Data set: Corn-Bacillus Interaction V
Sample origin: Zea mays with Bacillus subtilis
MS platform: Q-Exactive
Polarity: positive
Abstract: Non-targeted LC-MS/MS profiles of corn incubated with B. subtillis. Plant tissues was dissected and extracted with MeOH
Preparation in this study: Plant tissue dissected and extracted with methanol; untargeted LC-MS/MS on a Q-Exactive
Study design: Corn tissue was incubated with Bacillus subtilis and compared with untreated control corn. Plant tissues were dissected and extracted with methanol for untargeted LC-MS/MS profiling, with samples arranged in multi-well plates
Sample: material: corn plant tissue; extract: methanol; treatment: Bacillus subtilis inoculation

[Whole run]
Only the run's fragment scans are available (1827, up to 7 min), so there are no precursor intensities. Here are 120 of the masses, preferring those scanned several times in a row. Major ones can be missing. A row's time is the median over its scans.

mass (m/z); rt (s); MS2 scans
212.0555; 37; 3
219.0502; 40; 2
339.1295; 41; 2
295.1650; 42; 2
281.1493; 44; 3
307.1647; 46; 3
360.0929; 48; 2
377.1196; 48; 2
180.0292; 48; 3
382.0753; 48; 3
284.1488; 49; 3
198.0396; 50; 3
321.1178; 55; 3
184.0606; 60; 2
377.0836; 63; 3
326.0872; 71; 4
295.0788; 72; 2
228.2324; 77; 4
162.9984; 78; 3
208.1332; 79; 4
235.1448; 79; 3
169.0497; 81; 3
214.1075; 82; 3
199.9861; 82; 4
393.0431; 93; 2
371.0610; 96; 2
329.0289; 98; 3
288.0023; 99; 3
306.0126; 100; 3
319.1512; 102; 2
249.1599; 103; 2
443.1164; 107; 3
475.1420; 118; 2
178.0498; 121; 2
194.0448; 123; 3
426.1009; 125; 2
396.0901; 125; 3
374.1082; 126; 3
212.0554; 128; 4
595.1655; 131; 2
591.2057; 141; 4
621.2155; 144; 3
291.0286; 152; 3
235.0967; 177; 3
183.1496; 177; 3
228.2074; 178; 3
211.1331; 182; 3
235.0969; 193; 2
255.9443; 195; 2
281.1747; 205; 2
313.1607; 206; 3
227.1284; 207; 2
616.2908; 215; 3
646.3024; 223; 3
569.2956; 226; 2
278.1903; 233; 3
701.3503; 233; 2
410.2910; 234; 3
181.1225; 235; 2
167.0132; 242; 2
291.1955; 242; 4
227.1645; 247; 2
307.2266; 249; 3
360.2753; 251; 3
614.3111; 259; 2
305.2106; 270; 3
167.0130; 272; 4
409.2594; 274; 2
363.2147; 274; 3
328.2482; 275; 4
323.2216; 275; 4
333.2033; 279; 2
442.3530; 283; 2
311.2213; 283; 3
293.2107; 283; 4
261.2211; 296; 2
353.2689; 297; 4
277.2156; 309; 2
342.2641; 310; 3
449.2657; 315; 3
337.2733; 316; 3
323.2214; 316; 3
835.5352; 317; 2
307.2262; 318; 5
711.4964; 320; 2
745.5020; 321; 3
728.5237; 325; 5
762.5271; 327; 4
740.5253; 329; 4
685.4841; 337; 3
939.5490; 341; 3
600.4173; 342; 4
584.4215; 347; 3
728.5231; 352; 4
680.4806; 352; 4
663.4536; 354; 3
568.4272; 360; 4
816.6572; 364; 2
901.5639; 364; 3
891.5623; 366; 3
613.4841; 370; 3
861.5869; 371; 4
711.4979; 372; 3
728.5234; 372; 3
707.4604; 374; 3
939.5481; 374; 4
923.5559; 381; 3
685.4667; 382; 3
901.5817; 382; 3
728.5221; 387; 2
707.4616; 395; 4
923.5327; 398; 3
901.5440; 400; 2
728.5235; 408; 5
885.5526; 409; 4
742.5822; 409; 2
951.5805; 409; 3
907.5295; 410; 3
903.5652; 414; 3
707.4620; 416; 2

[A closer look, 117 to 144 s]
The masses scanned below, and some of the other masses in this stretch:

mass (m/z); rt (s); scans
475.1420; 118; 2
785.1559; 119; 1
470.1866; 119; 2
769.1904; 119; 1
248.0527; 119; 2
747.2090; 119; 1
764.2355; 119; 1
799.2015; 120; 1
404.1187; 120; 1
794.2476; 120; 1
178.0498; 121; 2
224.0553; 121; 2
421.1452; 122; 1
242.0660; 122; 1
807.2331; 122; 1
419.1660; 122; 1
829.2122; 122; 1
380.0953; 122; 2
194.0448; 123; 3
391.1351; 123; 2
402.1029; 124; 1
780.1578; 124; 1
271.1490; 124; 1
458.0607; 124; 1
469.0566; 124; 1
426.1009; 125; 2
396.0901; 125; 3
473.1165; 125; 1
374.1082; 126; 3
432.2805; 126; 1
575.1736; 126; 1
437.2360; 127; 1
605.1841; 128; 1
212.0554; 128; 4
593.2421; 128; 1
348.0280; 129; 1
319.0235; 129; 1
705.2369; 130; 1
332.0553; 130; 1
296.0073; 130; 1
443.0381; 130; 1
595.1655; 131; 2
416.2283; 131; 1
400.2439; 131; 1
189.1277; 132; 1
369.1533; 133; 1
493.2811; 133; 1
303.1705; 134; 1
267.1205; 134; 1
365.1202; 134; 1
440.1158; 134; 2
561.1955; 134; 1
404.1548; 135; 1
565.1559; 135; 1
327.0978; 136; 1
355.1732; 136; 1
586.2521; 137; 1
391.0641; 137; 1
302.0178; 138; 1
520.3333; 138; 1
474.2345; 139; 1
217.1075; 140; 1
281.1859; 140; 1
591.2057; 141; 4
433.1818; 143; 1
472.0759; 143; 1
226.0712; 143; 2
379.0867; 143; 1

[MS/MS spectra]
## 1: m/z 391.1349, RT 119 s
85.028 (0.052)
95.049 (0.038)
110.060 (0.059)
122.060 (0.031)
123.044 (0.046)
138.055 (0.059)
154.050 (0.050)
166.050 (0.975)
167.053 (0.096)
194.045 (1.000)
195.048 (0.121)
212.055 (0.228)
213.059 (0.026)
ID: [M+NH4]+ of C15H19NO10: DIMBOA + O-Hex, COc1ccc2c(c1)OC(OC1OC(CO)C(O)C(O)C1O)C(=O)N2O, or an isomer much like it. Estimated probability 0.90. Likely class: Organooxygen compounds.
Assigned peaks: 85.028: C4H5O2+ | 110.060: C6H8NO+ | 123.044: C7H7O2+ | 138.055: C7H8NO2+ | 154.050: C7H8NO3+ | 166.050: C8H8NO3+ | 194.045: C9H8NO4+ | 212.055: C9H10NO5+

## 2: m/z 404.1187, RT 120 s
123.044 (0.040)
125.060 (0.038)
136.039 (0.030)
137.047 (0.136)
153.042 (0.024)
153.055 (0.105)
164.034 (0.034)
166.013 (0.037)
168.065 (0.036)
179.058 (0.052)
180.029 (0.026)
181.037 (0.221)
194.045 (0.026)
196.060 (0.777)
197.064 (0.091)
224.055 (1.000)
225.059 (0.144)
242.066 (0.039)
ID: [M+H]+ of C16H21NO11; a weak lead is COc1ccc2c(c1OC)OC(OC1OC(CO)C(O)C(O)C1O)C(=O)N2O or something close to it. Estimated probability 0.58. Likely class: Organooxygen compounds.
Assigned peaks: 123.044: C7H7O2+ | 137.047: C7H7NO2+• | 153.055: C8H9O3+ | 181.037: C8H7NO4+• | 196.060: C9H10NO4+ | 224.055: C10H10NO5+

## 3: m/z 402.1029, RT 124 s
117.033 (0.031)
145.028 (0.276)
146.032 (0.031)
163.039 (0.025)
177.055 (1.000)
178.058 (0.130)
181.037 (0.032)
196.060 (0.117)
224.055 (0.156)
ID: Ion C16H20NO11+, likely [M+NH4]+ of C16H16O11; structure open. Estimated probability 0.86.
Assigned peaks: 145.028: C9H5O2+ | 177.055: C10H9O3+ | 196.060: C9H10NO4+ | 224.055: C10H10NO5+

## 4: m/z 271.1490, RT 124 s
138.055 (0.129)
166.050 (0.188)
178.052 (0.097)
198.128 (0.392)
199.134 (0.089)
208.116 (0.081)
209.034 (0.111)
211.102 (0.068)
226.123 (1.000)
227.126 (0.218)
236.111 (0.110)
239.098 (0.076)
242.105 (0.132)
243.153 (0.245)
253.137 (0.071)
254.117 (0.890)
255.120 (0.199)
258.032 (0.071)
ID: Precursor loses CO to 243.153, H2O + NH3 to 236.111. No confident formula. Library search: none.

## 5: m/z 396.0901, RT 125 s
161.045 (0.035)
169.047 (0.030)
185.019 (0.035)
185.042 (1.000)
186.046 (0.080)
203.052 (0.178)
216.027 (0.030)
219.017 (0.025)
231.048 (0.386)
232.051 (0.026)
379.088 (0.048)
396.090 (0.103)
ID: Comes out with scan 1, and the two masses fit one molecule, C15H19NO10, as [M+NH4]+ there and [M+Na]+ here. [M+Na]+ of C15H19NO10; probably DIMBOA + O-Hex, COc1ccc2c(c1)OC(OC1OC(CO)C(O)C(O)C1O)C(=O)N2O or a near isomer. Estimated probability 0.85.
Assigned peaks: 185.042: C6H10NaO5+ | 203.052: C6H12NaO6+ | 231.048: C7H12NaO7+ | 396.090: precursor

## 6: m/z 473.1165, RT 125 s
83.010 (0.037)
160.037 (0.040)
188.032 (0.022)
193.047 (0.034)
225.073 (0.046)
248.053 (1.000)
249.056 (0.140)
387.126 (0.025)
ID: Ion formula probably C20H22N2NaO10+. Estimated probability 0.57.
Assigned peaks: 160.037: C7H7NNaO2+ | 225.073: C9H14NaO5+ | 248.053: C10H11NNaO5+

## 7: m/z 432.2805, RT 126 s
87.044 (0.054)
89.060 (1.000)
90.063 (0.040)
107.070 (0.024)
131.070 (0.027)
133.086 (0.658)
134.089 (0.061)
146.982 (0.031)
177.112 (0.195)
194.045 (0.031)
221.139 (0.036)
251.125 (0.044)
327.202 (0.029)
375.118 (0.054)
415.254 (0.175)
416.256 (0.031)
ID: Likely Nonaethylene glycol, OCCOCCOCCOCCOCCOCCOCCOCCOCCO (C18H38O10, [M+NH4]+). Estimated probability 0.87.
Ranked candidates for C18H38O10 [M+NH4]+: Nonaethylene glycol, OCCOCCOCCOCCOCCOCCOCCOCCOCCO (87%) | not listed (13%)
Assigned peaks: 87.044: C4H7O2+ | 89.060: C4H9O2+ (*CCOCCO) | 133.086: C6H13O3+ (*CCOCCOCCO) | 177.112: C8H17O4+ (*CCOCCOCCOCCO) | 415.254: C18H39O10+ loss of NH3

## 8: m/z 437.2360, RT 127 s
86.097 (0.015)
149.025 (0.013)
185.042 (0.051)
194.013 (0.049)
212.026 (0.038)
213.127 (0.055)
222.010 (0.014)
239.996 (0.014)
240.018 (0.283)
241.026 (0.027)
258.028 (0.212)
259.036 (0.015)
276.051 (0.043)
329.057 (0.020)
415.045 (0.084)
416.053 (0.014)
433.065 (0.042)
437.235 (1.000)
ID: Elutes with scan 7, and together they fit one molecule, C18H38O10, as [M+NH4]+ there and [M+Na]+ here. The ion is then C18H38NaO10+.

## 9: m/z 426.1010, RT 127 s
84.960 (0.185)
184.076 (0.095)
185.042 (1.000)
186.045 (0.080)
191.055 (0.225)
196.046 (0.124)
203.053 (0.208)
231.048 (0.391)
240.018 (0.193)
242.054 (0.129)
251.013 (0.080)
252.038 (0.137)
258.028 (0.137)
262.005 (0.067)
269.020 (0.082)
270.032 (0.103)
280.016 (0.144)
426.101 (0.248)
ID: Elutes with scan 2, and together they fit one molecule, C16H21NO11, as [M+H]+ there and [M+Na]+ here. The ion is then C16H21NNaO11+.
Ranked candidates for C16H21NO11 [M+Na]+: COc1ccc2c(c1OC)OC(OC1OC(CO)C(O)C(O)C1O)C(=O)N2O (38%) | COc1ccc2c(c1)OC(O)(C1(O)C(O)OC(CO)C(O)C1O)C(=O)N2OC (4%) | COc1cc2c(cc1OC)N(O)C(=O)C(OC1OC(CO)C(O)C(O)C1O)O2 (in silico) (3%) | COc1c(CO)ccc2c1OC(OC1OC(CO)C(O)C(O)C1O)C(=O)N2O (3%) | not listed (52%)
Assigned peaks: 184.076: C12H10NO+ | 185.042: C6H10NaO5+ | 191.055: C7H11O6+ | 196.046: C5H10NO7+ | 203.053: C6H12NaO6+ | 231.048: C7H12NaO7+ | 242.054: C12H11NaO4+• | 426.101: precursor

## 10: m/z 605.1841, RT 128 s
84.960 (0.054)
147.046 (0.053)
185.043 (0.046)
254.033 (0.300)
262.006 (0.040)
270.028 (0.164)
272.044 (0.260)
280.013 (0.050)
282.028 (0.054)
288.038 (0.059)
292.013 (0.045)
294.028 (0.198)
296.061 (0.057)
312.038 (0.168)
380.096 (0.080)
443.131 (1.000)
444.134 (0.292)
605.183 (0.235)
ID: Ion C27H34NaO14+, likely [M+Na]+ of C27H34O14; structure open. Estimated probability 0.81.
Assigned peaks: 185.043: C6H10NaO5+ | 443.131: C21H24NaO9+ | 605.183: precursor

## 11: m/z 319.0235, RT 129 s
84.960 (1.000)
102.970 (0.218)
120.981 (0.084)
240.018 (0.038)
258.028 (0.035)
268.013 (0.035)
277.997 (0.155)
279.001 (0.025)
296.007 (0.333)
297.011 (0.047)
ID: Reads as calcium adduct ion (CaC12H11N2O6+). Estimated probability 0.58.

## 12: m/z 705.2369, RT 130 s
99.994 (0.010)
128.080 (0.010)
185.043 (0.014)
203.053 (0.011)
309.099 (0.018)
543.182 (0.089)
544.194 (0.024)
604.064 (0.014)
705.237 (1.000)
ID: [M+Na]+ of C32H42O16; a weak lead is Pinoresinol diglucoside, COc1cc(C2OCC3C(c4ccc(OC5OC(CO)C(O)C(O)C5O)c(OC)c4)OCC23)ccc1OC1OC(CO)C(O)C(O)C1O or something close to it. Estimated probability 0.66.
Assigned peaks: 185.043: C8H9O5+ | 203.053: C6H12NaO6+ | 309.099: C15H17O7+ | 543.182: C26H32NaO11+ | 705.237: precursor

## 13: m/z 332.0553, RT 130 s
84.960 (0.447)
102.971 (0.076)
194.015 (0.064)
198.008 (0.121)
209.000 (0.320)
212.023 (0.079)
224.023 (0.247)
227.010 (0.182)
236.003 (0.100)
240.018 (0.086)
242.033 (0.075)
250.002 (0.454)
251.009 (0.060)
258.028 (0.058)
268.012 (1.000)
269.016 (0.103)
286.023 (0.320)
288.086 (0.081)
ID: Likely metal adduct ion. Estimated probability 0.58.

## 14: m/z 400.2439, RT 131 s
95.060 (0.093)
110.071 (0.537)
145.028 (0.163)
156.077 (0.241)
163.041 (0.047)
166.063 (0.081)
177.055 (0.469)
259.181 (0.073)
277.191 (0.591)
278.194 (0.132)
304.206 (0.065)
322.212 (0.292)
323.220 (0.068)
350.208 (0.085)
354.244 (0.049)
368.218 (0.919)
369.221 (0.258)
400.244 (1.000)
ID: Ion formula probably C19H34N3O6+. Estimated probability 0.51.
Assigned peaks: 95.060: C5H7N2+ | 110.071: C5H8N3+ | 145.028: C9H5O2+ | 156.077: C6H10N3O2+ | 177.055: C10H9O3+ | 259.181: C16H23N2O+ | 277.191: C16H25N2O2+ | 322.212: C17H28N3O3+ loss of C2H6O3 | 350.208: C18H28N3O4+ | 368.218: C18H30N3O5+ loss of CH4O | 400.244: precursor

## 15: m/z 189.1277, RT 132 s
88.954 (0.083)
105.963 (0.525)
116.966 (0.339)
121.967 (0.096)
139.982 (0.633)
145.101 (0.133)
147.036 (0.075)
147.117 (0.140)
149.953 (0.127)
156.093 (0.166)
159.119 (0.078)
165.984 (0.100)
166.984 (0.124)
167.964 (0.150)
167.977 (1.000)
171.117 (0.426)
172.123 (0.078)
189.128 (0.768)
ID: Ion formula probably C13H17O+. Some main peaks are unassigned, so the spectrum may be mixed.

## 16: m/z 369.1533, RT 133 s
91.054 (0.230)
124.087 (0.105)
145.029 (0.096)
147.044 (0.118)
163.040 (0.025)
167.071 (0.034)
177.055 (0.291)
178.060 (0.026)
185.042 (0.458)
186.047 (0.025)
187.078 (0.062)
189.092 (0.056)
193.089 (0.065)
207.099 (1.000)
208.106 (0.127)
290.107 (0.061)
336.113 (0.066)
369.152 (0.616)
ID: Ion C16H26NaO8+, likely [M+Na]+ of C16H26O8; structure open. Estimated probability 0.70.
Assigned peaks: 91.054: C7H7+ | 145.029: C9H5O2+ | 147.044: C9H7O2+ | 177.055: C10H9O3+ | 185.042: C6H10NaO5+ | 189.092: C12H13O2+ | 207.099: C10H16NaO3+ | 369.152: precursor

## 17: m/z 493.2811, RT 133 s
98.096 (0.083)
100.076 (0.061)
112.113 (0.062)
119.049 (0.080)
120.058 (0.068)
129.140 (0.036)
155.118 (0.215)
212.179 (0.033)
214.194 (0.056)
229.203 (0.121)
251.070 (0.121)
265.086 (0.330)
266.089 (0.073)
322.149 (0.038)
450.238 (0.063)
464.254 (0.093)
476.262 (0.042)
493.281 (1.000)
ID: [M+H]+ of C28H36N4O4; a weak lead is O=C1C2c3cc(ccc3OC2c2ccc(O)cc2)C2CC(O)=NCCCN1CCCCNCCCN2 or something close to it. Estimated probability 0.52. Likely class: 2-arylbenzofuran flavonoids.
Ranked candidates for C28H36N4O4 [M+H]+: O=C1C2c3cc(ccc3OC2c2ccc(O)cc2)C2CC(O)=NCCCN1CCCCNCCCN2 (35%) | O=C1CC2NCCCNCCCCN(CCCN1)C(=O)C=Cc1ccc(O)c(c1)Oc1ccc2cc1 (12%) | O=C1CC2NCCCNCCCCN(CCCN1)C(=O)C1c3c(cccc32)OC1c1ccc(O)cc1 (11%) | O=C1CC2NCCCCNCCCN(CCCN1)C(=O)C1c3cc2ccc3OC1c1ccc(O)cc1 (6%) | not listed (36%)
Assigned peaks: 98.096: C6H12N+ | 100.076: C5H10NO+ | 119.049: C8H7O+ | 120.058: C8H8O+• | 155.118: C8H15N2O+ | 229.203: C11H25N4O+ | 251.070: C16H11O3+ | 265.086: C17H13O3+ | 450.238: C26H32N3O4+ loss of C2H5N | 464.254: C27H34N3O4+ loss of CH3N | 493.281: precursor

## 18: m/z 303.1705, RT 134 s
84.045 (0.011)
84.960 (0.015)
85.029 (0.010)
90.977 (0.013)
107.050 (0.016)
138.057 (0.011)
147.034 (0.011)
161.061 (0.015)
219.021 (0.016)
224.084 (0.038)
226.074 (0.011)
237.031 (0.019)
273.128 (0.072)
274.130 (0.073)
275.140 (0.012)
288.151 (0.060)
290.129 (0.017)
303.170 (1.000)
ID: Ion formula probably C17H23N2O3+.

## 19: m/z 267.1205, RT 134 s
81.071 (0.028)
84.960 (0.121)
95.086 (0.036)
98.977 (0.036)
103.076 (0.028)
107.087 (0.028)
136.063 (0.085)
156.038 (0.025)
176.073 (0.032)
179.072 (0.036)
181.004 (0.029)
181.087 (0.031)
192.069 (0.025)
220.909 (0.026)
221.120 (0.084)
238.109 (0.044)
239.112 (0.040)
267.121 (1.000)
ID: By mass alone: 103.076 C5H11O2+, 95.086 C7H11+, 81.071 C6H9+. No confident formula. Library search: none.

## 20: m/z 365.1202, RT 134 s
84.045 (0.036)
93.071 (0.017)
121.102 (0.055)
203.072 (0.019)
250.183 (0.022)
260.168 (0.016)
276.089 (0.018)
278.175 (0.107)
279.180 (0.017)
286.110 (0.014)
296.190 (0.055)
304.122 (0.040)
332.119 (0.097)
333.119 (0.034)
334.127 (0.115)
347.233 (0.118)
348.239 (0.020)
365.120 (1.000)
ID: Ion formula probably C16H22NaO8+. A better scan would help confirm this.

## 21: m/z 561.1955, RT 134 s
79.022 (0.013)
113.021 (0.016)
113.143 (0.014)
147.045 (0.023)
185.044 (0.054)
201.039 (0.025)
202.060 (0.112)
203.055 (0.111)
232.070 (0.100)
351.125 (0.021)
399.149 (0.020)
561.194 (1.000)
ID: [M+Na]+ of C26H34O12; a weak lead is COc1cc(C(OC2OC(CO)C(O)C(O)C2O)C(CO)Oc2ccc(C=CCO)cc2OC)ccc1O or something close to it. Estimated probability 0.52. Likely class: Organooxygen compounds.
Ranked candidates for C26H34O12 [M+Na]+: COc1cc(C(OC2OC(CO)C(O)C(O)C2O)C(CO)Oc2ccc(C=CCO)cc2OC)ccc1O (23%) | COc1ccc(C(OC2OC(CO)C(O)C(O)C2O)C(CO)Oc2ccc(C=CCO)cc2OC)cc1O (10%) | Citrusin A, COc1cc(C=CCO)ccc1OC(CO)C(O)c1ccc(OC2OC(CO)C(O)C(O)C2O)c(OC)c1 (6%) | COc1cc(C(O)C(COC2OC(CO)C(O)C(O)C2O)Oc2ccc(C=CCO)cc2OC)ccc1O (5%) | not listed (56%)
Assigned peaks: 113.021: C3H6NaO3+ | 147.045: C9H7O2+ | 185.044: C8H9O5+ | 201.039: C8H9O6+ | 202.060: C10H11NaO3+• | 203.055: C8H11O6+ | 232.070: C11H13NaO4+• | 351.125: C12H24NaO10+ | 561.194: precursor

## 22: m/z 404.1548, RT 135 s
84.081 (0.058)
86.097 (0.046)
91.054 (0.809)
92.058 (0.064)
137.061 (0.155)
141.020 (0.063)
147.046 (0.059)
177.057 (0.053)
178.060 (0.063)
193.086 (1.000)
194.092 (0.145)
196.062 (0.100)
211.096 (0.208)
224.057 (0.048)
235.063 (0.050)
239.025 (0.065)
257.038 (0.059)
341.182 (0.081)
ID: Ion C17H26NO10+, likely [M+NH4]+ of C17H22O10; structure open. Estimated probability 0.92. Likely class: Organooxygen compounds. A better scan would help confirm this.
Assigned peaks: 91.054: C7H7+ | 193.086: C11H13O3+ | 211.096: C11H15O4+

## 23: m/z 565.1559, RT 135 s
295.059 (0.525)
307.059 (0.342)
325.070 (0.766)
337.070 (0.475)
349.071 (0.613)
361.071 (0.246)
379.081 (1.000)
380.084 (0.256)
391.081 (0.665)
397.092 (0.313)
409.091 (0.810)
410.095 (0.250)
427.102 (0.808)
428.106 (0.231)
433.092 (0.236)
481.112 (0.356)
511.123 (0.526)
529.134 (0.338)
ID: The ion is C26H29O14+. Estimated probability 1.00.
Assigned peaks: 295.059: C17H11O5+ | 307.059: C18H11O5+ | 325.070: C18H13O6+ | 337.070: C19H13O6+ | 397.092: C21H17O8+ | 427.102: C22H19O9+ | 433.092: C24H17O8+ | 481.112: C25H21O10+ | 511.123: C26H23O11+ loss of 3 H2O | 529.134: C26H25O12+ loss of 2 H2O

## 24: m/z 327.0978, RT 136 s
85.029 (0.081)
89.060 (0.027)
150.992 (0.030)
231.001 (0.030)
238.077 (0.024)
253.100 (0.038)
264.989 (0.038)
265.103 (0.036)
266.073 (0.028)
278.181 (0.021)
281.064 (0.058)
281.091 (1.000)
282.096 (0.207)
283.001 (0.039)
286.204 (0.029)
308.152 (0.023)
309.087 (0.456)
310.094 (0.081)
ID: Ion formula probably C17H15N2O5+. Estimated probability 0.51.
Ranked candidates for C17H14N2O5 [M+H]+: O=C(O)C(Cc1ccc(O)cc1)n1c(=O)[nH]c2ccccc2c1=O (14%) | not listed (86%)
Assigned peaks: 85.029: C4H5O2+ | 281.091: C16H13N2O3+ loss of CH2O2 | 309.087: C17H13N2O4+ loss of H2O

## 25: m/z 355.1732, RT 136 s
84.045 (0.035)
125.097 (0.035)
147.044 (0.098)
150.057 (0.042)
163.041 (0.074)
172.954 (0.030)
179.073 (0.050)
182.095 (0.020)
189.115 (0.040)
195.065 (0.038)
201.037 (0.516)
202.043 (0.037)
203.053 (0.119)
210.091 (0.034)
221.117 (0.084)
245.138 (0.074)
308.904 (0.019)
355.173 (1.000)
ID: Ion C16H28NaO7+, likely [M+Na]+ of C16H28O7; structure open. Estimated probability 0.86.
Assigned peaks: 147.044: C9H7O2+ | 195.065: C10H11O4+ | 201.037: C6H10NaO6+ | 203.053: C6H12NaO6+ | 221.117: C13H17O3+ | 245.138: C12H21O5+ | 355.173: precursor

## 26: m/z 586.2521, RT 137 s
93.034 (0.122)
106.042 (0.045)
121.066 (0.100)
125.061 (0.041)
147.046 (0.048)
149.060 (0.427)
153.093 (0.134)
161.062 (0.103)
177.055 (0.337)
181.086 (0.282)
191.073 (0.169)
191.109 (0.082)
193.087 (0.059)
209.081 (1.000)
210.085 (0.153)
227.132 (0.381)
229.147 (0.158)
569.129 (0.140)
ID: Ion formula probably C27H40NO13+. A better scan would help confirm this. Estimated probability 0.80.
Assigned peaks: 93.034: C6H5O+ | 125.061: C7H9O2+ | 149.060: C9H9O2+ | 177.055: C10H9O3+ | 181.086: C10H13O3+ | 191.073: C14H9N+• | 193.087: C11H13O3+ | 209.081: C11H13O4+ | 227.132: C15H17NO+• | 229.147: C15H19NO+•

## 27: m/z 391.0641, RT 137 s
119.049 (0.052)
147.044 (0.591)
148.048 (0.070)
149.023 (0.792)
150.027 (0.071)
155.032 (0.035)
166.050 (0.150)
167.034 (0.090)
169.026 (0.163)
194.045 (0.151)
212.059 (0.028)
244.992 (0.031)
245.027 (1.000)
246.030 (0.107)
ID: [M+Na]+ of C16H16O10; probably COC(=O)C(O)(CC(=O)O)C(OC(=O)C=Cc1ccc(O)cc1)C(=O)O or a near isomer. Estimated probability 0.83.
Ranked candidates for C16H16O10 [M+Na]+: COC(=O)C(O)(CC(=O)O)C(OC(=O)C=Cc1ccc(O)cc1)C(=O)O (28%) | not listed (72%)
Assigned peaks: 119.049: C8H7O+ | 147.044: C9H7O2+ | 149.023: C8H5O3+ | 167.034: C8H7O4+ | 169.026: C9H6NaO2+ | 245.027: C7H10NaO8+

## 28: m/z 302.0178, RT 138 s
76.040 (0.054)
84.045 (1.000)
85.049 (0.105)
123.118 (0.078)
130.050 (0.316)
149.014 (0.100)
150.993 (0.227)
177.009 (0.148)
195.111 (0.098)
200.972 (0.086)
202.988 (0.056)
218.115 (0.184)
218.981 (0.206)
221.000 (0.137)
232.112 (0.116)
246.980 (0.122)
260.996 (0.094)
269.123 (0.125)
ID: By mass alone: 130.050 C5H8NO3+, 84.045 C4H6NO+, 76.040 C2H6NO2+. Formula candidates: C7H12NO10S+, score 0.08. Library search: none.

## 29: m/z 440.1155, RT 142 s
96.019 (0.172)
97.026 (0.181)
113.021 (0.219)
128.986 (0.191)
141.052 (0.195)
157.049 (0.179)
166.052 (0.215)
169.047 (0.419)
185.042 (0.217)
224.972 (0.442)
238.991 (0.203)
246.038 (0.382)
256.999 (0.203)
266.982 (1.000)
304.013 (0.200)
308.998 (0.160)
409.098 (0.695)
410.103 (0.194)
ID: Ion C17H23NNaO11+, likely [M+Na]+ of C17H23NO11; structure open. A better scan would help confirm this. Estimated probability 0.75.
Assigned peaks: 97.026: C3H6NaO2+ | 113.021: C3H6NaO3+ | 141.052: C5H10NaO3+ | 157.049: C7H9O4+ | 169.047: C6H10NaO4+ | 185.042: C6H10NaO5+ | 238.991: C5H5NO10+• | 246.038: C10H9NNaO5+ | 409.098: C16H20NNaO10+•

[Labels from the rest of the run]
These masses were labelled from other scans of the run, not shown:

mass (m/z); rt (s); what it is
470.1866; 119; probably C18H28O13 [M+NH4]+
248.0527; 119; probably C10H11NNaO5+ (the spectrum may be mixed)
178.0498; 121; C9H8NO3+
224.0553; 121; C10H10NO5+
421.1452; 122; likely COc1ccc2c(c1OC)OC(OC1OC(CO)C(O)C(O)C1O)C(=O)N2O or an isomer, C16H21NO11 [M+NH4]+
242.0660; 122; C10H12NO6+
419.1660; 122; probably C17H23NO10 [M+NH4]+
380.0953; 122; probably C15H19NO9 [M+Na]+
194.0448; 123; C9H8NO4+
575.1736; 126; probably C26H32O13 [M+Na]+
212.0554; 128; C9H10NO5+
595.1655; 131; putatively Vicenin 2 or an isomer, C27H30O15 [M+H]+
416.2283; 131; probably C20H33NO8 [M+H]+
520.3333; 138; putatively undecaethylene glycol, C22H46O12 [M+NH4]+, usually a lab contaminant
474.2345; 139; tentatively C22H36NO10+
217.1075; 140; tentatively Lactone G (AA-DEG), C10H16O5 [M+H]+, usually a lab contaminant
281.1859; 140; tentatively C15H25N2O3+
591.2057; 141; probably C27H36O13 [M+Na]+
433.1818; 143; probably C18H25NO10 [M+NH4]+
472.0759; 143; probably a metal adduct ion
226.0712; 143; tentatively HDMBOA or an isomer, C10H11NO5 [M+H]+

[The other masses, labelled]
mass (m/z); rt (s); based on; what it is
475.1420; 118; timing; probably [M+Na]+ of the molecule that gives 470.1866 (C18H28O13)
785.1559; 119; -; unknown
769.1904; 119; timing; probably [2M+Na]+ of the molecule that gives 391.1351 (DIMBOA + O-Hex or an isomer)
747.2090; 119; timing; probably [2M+H]+ of the molecule that gives 391.1351 (DIMBOA + O-Hex or an isomer)
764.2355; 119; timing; probably [2M+NH4]+ of the molecule that gives 391.1351 (DIMBOA + O-Hex or an isomer)
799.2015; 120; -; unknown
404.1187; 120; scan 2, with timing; probably [M+H]+ of the molecule that gives 421.1452 (C16H21NO11)
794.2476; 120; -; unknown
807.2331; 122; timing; probably [2M+H]+ of the molecule that gives 421.1452 (C16H21NO11)
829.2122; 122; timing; probably [2M+Na]+ of the molecule that gives 421.1452 (C16H21NO11)
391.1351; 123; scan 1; DIMBOA + O-Hex or an isomer, C15H19NO10 [M+NH4]+
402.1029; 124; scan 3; probably C16H16O11 [M+NH4]+
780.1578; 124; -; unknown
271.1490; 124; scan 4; unknown
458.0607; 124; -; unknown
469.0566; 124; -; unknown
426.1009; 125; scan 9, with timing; probably [M+Na]+ of the molecule that gives 421.1452 (C16H21NO11)
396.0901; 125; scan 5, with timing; probably [M+Na]+ of the molecule that gives 391.1351 (DIMBOA + O-Hex or an isomer)
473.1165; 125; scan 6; tentatively C20H22N2NaO10+
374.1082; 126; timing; probably [M+H]+ of the molecule that gives 391.1351 (DIMBOA + O-Hex or an isomer)
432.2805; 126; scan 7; likely Nonaethylene glycol, C18H38O10 [M+NH4]+, usually a lab contaminant
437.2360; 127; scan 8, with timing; probably [M+Na]+ of the molecule that gives 432.2805 (likely Nonaethylene glycol), usually a lab contaminant
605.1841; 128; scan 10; probably C27H34O14 [M+Na]+
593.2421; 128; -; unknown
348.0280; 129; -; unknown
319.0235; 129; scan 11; probably a calcium adduct ion
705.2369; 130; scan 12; tentatively Pinoresinol diglucoside or an isomer, C32H42O16 [M+Na]+
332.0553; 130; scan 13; probably a metal adduct ion
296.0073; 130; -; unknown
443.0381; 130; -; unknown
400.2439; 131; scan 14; tentatively C19H34N3O6+
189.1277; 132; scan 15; tentatively C13H17O+ (the spectrum may be mixed)
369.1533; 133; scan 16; probably C16H26O8 [M+Na]+
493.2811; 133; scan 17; tentatively O=C1C2c3cc(ccc3OC2c2ccc(O)cc2)C2CC(O)=NCCCN1CCCCNCCCN2 or an isomer, C28H36N4O4 [M+H]+
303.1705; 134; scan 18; tentatively C17H23N2O3+
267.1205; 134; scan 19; unknown
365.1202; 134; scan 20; tentatively C16H22NaO8+
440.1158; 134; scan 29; probably C17H23NO11 [M+Na]+
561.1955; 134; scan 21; tentatively COc1cc(C(OC2OC(CO)C(O)C(O)C2O)C(CO)Oc2ccc(C=CCO)cc2OC)ccc1O or an isomer, C26H34O12 [M+Na]+
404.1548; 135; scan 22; probably C17H22O10 [M+NH4]+
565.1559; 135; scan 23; C26H29O14+
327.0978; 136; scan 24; tentatively C17H15N2O5+
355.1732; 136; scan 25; probably C16H28O7 [M+Na]+
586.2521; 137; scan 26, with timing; probably [M+NH4]+ of the molecule that gives 591.2057 (C27H36O13)
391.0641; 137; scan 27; likely COC(=O)C(O)(CC(=O)O)C(OC(=O)C=Cc1ccc(O)cc1)C(=O)O or an isomer, C16H16O10 [M+Na]+
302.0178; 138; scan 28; unknown
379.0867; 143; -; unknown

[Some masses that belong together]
- At 119 s, 2 masses probably come from one molecule, C18H28O13: 470.1866 [M+NH4]+ and 475.1420 [M+Na]+.
- At 122 s, 5 masses probably come from one molecule, likely COc1ccc2c(c1OC)OC(OC1OC(CO)C(O)C(O)C1O)C(=O)N2O or an isomer (C16H21NO11): 421.1452 [M+NH4]+, 404.1187 [M+H]+, 426.1009 [M+Na]+, 807.2331 [2M+H]+ and 829.2122 [2M+Na]+.
- At 123 s, 6 masses probably come from one molecule, DIMBOA + O-Hex or an isomer (C15H19NO10): 391.1351 [M+NH4]+, 374.1082 [M+H]+, 396.0901 [M+Na]+, 747.2090 [2M+H]+, 769.1904 [2M+Na]+ and 764.2355 [2M+NH4]+.
- At 126 s, 2 masses probably come from one molecule, likely Nonaethylene glycol (C18H38O10), usually a lab contaminant: 432.2805 [M+NH4]+ and 437.2360 [M+Na]+.
- At 141 s, 2 masses probably come from one molecule, C27H36O13: 591.2057 [M+Na]+ and 586.2521 [M+NH4]+.